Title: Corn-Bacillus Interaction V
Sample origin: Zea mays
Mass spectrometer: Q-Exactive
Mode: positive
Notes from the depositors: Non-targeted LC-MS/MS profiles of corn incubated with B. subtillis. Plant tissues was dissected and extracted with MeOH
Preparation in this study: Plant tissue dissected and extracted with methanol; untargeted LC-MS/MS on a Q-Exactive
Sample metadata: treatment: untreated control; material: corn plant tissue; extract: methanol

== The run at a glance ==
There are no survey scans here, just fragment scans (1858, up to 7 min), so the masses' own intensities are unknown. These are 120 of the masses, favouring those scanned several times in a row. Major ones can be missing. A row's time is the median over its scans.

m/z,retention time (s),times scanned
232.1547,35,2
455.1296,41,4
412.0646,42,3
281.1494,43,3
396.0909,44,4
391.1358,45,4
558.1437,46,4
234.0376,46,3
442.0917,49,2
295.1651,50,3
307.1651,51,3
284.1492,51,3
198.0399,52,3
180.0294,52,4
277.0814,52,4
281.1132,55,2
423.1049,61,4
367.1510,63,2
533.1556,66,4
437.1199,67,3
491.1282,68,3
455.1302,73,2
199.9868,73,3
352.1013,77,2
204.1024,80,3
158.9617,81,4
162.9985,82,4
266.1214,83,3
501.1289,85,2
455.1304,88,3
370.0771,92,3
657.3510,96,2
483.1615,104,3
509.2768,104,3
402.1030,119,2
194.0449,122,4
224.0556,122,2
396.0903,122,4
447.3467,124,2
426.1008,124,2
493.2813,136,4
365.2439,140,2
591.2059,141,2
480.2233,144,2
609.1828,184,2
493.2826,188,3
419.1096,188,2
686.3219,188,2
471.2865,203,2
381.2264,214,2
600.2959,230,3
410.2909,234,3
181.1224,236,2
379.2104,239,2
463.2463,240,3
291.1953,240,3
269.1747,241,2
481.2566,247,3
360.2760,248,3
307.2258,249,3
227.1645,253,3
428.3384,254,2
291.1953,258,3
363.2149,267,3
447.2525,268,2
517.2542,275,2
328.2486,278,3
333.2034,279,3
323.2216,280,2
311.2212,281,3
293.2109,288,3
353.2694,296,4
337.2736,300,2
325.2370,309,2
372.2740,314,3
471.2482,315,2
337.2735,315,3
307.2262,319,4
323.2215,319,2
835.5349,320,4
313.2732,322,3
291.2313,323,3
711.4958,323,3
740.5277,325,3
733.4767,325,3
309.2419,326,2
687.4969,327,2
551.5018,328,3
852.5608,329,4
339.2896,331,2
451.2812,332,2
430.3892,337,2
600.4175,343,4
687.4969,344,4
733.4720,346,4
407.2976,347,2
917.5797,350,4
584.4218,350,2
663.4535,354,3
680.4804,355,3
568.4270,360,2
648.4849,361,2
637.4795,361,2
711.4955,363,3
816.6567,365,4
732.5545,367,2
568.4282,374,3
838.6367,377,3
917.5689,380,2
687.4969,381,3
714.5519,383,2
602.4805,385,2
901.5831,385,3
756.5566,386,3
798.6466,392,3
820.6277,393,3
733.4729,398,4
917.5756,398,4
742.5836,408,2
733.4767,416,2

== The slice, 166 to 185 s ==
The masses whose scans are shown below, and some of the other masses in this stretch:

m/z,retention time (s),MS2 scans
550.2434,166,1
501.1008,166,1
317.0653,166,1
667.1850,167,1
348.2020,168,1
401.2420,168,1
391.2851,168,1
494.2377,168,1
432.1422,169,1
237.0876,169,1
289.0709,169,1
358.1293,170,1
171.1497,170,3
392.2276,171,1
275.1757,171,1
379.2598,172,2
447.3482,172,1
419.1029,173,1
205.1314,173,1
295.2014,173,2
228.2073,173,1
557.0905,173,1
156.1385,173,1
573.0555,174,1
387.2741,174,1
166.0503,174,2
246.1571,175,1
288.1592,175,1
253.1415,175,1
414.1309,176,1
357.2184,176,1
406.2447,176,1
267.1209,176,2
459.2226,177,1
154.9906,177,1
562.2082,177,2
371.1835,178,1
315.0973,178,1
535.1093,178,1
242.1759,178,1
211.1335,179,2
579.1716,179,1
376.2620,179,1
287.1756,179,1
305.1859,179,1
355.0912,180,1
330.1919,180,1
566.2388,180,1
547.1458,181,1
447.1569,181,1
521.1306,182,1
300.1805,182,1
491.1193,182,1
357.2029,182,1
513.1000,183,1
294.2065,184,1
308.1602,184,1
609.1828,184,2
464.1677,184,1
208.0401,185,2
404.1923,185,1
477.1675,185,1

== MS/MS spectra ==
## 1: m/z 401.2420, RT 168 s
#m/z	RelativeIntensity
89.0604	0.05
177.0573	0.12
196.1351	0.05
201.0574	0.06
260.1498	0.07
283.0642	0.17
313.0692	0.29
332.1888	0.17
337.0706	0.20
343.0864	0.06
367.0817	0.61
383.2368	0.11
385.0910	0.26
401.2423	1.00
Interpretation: Small ions: 89.0604 C4H9O2+. Formula: undetermined. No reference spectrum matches.

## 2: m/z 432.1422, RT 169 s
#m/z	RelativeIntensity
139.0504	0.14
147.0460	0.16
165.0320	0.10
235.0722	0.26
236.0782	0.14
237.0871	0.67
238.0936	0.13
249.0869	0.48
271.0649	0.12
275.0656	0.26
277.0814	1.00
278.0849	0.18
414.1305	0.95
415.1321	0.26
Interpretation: Neutral losses: H2O to 414.1305. Small ions: 139.0504 C6H7N2O2+. Formula: undetermined. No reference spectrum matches.

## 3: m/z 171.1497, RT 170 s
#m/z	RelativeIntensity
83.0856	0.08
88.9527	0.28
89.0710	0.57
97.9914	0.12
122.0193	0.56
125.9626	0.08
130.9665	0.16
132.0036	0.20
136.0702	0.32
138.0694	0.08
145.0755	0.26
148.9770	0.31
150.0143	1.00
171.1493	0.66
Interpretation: Best ion formula, uncertain: C9H19N2O+. The call may need more than this one scan. Some main peaks are unassigned, so the spectrum may be mixed.

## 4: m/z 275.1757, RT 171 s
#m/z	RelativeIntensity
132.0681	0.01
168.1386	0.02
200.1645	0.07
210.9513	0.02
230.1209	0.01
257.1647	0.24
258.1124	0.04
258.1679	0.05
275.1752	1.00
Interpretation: Composition C16H23N2O2+; not identified further. (p = 0.97)

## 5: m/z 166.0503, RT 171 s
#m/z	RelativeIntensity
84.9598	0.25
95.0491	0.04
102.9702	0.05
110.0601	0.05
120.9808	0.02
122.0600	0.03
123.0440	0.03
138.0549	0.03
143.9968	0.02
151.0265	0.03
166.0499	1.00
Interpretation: Probably not a sample metabolite as such: calcium adduct ion, CaC2H12N3O3+. (p = 0.59)

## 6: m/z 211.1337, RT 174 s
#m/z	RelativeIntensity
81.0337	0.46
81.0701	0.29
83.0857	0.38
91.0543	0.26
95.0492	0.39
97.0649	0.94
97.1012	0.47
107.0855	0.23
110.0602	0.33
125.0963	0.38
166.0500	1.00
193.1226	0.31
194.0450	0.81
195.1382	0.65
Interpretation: Neutral losses: H2O to 193.1226. Ion C12H19O3+, likely [M+H]+ of C12H18O3; structure open. (p = 0.92).
Ranked candidates for C12H18O3 [M+H]+: 2-furan-octanoic acid, O=C(O)CCCCCCCc1ccco1 (0.52); something else (0.48)

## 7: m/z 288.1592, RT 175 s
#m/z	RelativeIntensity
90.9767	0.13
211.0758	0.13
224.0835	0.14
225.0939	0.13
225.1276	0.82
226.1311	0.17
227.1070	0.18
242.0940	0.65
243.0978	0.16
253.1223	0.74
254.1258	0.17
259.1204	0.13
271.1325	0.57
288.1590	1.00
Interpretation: Fragment formulas: 271.1325 C17H19O3+, 253.1223 C17H17O2+, 227.1070 C15H15O2+, 225.1276 C16H17O+. Best ion formula, uncertain: C17H22NO3+. (p = 0.80)

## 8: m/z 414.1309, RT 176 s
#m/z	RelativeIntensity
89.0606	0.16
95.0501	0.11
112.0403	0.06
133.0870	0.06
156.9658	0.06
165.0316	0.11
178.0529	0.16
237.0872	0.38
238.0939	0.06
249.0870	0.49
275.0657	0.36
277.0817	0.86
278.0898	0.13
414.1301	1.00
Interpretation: Small ions: 133.0870 C6H13O3+, 112.0403 C5H6NO2+, 95.0501 C6H7O+, 89.0606 C4H9O2+. Ranked ion formulas (unconfirmed): C20H20N3O7+ 0.13. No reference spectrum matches.

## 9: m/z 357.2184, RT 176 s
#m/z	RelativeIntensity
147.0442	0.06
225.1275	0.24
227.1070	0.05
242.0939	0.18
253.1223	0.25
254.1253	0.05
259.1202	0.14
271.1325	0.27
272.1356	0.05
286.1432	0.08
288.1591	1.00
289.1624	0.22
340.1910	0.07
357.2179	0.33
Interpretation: Ranked ion formulas (unconfirmed): C21H29N2O3+ 0.59. Top candidate: [M+H]+ of C21H28N2O3. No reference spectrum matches.

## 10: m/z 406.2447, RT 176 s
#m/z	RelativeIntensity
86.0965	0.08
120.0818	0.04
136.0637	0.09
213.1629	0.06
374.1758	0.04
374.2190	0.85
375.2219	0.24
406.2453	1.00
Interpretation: Neutral losses: CH4O to 374.2190. Small ions: 86.0965 C5H12N+. Formula: undetermined. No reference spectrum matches.

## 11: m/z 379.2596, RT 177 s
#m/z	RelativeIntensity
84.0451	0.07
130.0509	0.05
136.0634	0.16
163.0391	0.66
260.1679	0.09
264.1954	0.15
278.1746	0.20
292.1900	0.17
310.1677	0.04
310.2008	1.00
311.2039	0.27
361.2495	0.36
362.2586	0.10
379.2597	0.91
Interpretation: Ion C21H35N2O4+; neutral C21H34N2O4, RDBE 6; structure open.

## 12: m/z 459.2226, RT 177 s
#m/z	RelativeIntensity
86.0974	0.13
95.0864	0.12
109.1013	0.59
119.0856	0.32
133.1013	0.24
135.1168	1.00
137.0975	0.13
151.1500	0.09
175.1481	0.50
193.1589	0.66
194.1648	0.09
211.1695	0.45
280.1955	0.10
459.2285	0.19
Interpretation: Neutral losses: C12H20O10 to 135.1168. Small ions: 135.1168 C10H15+, 133.1013 C10H13+, 119.0856 C9H11+, 109.1013 C8H13+, 86.0974 C5H12N+. Formula: undetermined. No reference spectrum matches.

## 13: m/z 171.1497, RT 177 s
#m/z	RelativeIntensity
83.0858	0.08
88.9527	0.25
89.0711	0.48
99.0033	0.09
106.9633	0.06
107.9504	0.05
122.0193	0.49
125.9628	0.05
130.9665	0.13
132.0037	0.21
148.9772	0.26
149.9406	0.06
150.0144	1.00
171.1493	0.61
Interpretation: Best ion formula, uncertain: C9H19N2O+. The call may need more than this one scan. Some main peaks are unassigned, so the spectrum may be mixed.

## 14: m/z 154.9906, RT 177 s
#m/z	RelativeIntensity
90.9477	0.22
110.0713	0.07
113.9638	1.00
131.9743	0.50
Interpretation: Reads as inorganic or metal-containing ion. (p = 0.80)

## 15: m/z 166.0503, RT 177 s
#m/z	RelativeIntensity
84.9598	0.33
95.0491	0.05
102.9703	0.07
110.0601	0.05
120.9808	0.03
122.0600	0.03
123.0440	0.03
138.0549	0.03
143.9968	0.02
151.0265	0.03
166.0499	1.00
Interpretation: Probably not a sample metabolite as such: calcium adduct ion, CaC2H12N3O3+. (p = 0.59)

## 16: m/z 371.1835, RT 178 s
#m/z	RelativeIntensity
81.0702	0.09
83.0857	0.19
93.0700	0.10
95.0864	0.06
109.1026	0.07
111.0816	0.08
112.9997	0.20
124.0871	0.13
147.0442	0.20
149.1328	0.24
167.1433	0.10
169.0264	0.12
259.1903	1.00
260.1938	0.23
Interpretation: Best ion formula, uncertain: C20H28NaO5+. The call may need more than this one scan.

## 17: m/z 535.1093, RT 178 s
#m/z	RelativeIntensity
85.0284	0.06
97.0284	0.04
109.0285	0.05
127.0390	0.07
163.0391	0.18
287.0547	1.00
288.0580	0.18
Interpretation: Tentatively UNII-Y21Y84KXUM, O=C(O)CC(=O)OCC1OC(Oc2c(-c3ccc(O)cc3)oc3cc(O)cc(O)c3c2=O)C(O)C(O)C1O or a related isomer (C24H22O14, [M+H]+). (p = 0.67) Class: Flavonoids.

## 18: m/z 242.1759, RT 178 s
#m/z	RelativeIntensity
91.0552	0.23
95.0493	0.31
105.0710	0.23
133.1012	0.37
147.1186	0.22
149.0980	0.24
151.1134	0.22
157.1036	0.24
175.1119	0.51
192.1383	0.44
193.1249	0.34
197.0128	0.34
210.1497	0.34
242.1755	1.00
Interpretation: Neutral losses: CH4O to 210.1497, C3H9NO2 to 151.1134. Best ion formula, uncertain: C13H24NO3+. Another ion of the same compound would help confirm this. (p = 0.81)

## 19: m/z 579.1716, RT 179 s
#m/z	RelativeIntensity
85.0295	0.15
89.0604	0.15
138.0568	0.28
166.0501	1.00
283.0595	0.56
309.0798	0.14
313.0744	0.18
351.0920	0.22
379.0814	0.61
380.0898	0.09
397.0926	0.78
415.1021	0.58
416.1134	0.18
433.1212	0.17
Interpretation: Composition C27H31O14+; not identified further. A better scan would help confirm this.

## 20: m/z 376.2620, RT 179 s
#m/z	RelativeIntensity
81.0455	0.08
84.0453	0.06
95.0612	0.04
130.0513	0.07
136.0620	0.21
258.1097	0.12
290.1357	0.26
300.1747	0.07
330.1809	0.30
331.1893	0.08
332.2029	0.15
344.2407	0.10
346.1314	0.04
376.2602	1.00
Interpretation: Small ions: 95.0612 C5H7N2+, 84.0453 C4H6NO+, 81.0455 C4H5N2+. Formula: undetermined. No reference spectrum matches.

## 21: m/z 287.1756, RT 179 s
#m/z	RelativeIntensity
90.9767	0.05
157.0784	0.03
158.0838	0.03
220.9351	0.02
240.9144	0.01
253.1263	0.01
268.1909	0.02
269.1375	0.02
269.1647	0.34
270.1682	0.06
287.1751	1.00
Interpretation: Neutral losses: H2O to 269.1647. Ion C17H23N2O2+, likely [M+H]+ of C17H22N2O2; structure open. (p = 0.75)

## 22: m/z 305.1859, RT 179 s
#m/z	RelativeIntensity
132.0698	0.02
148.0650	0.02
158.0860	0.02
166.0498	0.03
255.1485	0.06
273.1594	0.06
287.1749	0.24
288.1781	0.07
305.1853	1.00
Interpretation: Neutral losses: H2O to 287.1749, CH4O to 273.1594. Best ion formula, uncertain: C17H25N2O3+. (p = 0.64)

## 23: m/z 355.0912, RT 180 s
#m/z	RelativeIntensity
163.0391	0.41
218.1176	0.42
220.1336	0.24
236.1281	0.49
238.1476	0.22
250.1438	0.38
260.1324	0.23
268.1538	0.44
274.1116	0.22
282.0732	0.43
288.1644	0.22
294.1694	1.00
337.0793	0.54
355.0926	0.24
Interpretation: Neutral losses: H2O to 337.0793. Formula: undetermined. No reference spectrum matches.

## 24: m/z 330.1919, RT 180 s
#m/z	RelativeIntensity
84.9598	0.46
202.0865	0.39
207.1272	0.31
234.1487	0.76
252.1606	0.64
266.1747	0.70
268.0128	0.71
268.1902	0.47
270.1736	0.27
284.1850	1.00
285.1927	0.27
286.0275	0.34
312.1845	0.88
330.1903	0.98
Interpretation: Neutral losses: CH2O2 to 284.1850, CH2O2 + H2O to 266.1747. Composition C16H28NO6+; not identified further.

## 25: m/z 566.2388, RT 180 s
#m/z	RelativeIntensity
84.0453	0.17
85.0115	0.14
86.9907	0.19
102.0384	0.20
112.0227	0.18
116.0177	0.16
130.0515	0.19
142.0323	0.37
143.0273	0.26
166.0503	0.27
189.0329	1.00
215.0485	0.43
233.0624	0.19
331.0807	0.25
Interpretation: Fragments: 331.0807 C9H19N2O9S+, 166.0503 C8H8NO3+, 143.0273 C5H7N2OS+, 142.0323 C6H8NOS+, 86.9907 C3H3OS+, 84.0453 C4H6NO+. Best ion formula, uncertain: C23H40N3O11S+. (p = 0.56)

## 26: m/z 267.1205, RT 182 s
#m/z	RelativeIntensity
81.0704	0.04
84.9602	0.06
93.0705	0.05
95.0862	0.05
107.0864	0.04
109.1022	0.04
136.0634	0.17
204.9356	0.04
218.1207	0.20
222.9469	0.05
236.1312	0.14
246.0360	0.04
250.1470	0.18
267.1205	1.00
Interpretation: Best ion formula, uncertain: C12H20NaO5+. A better scan would help confirm this.

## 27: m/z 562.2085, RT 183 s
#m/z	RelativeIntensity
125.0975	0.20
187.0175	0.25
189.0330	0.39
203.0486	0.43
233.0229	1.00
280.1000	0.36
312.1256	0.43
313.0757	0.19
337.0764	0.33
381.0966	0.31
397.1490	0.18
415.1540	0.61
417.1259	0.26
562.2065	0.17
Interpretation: Formula: undetermined. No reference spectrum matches.

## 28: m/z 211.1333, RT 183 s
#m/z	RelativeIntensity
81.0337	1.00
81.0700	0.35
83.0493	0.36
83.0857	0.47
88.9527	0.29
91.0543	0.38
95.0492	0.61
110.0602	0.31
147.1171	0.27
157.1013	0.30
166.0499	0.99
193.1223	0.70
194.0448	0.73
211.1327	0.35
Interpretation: Neutral losses: H2O to 193.1223, 3 H2O to 157.1013, CH2O2 + H2O to 147.1171. Tentatively 2-furan-octanoic acid, O=C(O)CCCCCCCc1ccco1 (C12H18O3, [M+H]+). (p = 0.52).
Ranked candidates for C12H18O3 [M+H]+: 2-furan-octanoic acid, O=C(O)CCCCCCCc1ccco1 (0.52); something else (0.48)

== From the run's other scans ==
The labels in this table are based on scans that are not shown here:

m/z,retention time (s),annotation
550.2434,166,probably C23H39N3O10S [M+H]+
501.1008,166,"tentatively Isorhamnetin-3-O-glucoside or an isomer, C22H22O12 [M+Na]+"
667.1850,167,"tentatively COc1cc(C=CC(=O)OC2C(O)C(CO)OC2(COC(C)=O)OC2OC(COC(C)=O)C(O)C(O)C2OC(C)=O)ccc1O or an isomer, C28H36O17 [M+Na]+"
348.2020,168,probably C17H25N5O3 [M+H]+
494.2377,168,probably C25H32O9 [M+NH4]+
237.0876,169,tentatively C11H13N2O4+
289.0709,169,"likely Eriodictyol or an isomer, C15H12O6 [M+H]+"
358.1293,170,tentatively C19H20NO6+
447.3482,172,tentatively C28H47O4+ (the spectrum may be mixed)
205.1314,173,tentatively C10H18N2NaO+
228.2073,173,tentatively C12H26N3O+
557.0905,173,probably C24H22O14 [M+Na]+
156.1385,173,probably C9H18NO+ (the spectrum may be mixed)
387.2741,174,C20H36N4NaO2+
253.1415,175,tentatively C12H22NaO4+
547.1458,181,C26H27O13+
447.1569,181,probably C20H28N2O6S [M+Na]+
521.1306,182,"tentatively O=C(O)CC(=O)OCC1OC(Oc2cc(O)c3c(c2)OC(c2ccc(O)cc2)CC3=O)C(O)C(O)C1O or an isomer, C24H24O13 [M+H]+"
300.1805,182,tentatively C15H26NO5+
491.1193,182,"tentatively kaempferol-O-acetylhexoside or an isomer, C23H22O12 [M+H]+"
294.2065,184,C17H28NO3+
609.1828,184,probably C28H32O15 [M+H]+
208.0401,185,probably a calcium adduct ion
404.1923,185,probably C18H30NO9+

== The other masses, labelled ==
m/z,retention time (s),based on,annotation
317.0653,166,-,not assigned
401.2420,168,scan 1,not assigned
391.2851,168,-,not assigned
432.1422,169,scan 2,not assigned
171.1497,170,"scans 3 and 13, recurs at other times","tentatively C9H19N2O+ (the spectrum may be mixed) (perhaps background, or a peak's tail)"
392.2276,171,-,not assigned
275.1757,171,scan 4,C16H23N2O2+
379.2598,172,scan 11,C21H35N2O4+
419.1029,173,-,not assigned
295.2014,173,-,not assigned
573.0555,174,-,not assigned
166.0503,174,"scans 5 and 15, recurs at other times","probably a calcium adduct ion (perhaps background, or a peak's tail)"
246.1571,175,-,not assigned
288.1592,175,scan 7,tentatively C17H22NO3+
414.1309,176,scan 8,not assigned
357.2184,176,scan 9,not assigned
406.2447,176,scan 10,not assigned
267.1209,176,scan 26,tentatively C12H20NaO5+
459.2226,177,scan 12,not assigned
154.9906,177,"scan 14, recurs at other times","probably an inorganic or metal-containing ion (perhaps background, or a peak's tail)"
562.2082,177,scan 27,not assigned
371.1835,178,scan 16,tentatively C20H28NaO5+
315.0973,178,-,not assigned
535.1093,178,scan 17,"tentatively UNII-Y21Y84KXUM or an isomer, C24H22O14 [M+H]+"
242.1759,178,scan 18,tentatively C13H24NO3+
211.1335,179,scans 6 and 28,"tentatively 2-furan-octanoic acid, C12H18O3 [M+H]+"
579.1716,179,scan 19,probably C27H31O14+
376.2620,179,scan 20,not assigned
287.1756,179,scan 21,probably C17H22N2O2 [M+H]+
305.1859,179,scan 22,tentatively C17H25N2O3+
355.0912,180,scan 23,not assigned
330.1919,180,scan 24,probably C16H28NO6+
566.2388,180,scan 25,tentatively C23H40N3O11S+
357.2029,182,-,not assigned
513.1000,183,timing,probably [M+Na]+ of the molecule that gives 491.1193 (tentatively kaempferol-O-acetylhexoside or an isomer)
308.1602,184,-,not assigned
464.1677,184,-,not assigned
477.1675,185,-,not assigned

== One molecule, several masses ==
- At 182 s, 2 masses probably come from one molecule, tentatively kaempferol-O-acetylhexoside or an isomer (C23H22O12): 491.1193 [M+H]+ and 513.1000 [M+Na]+.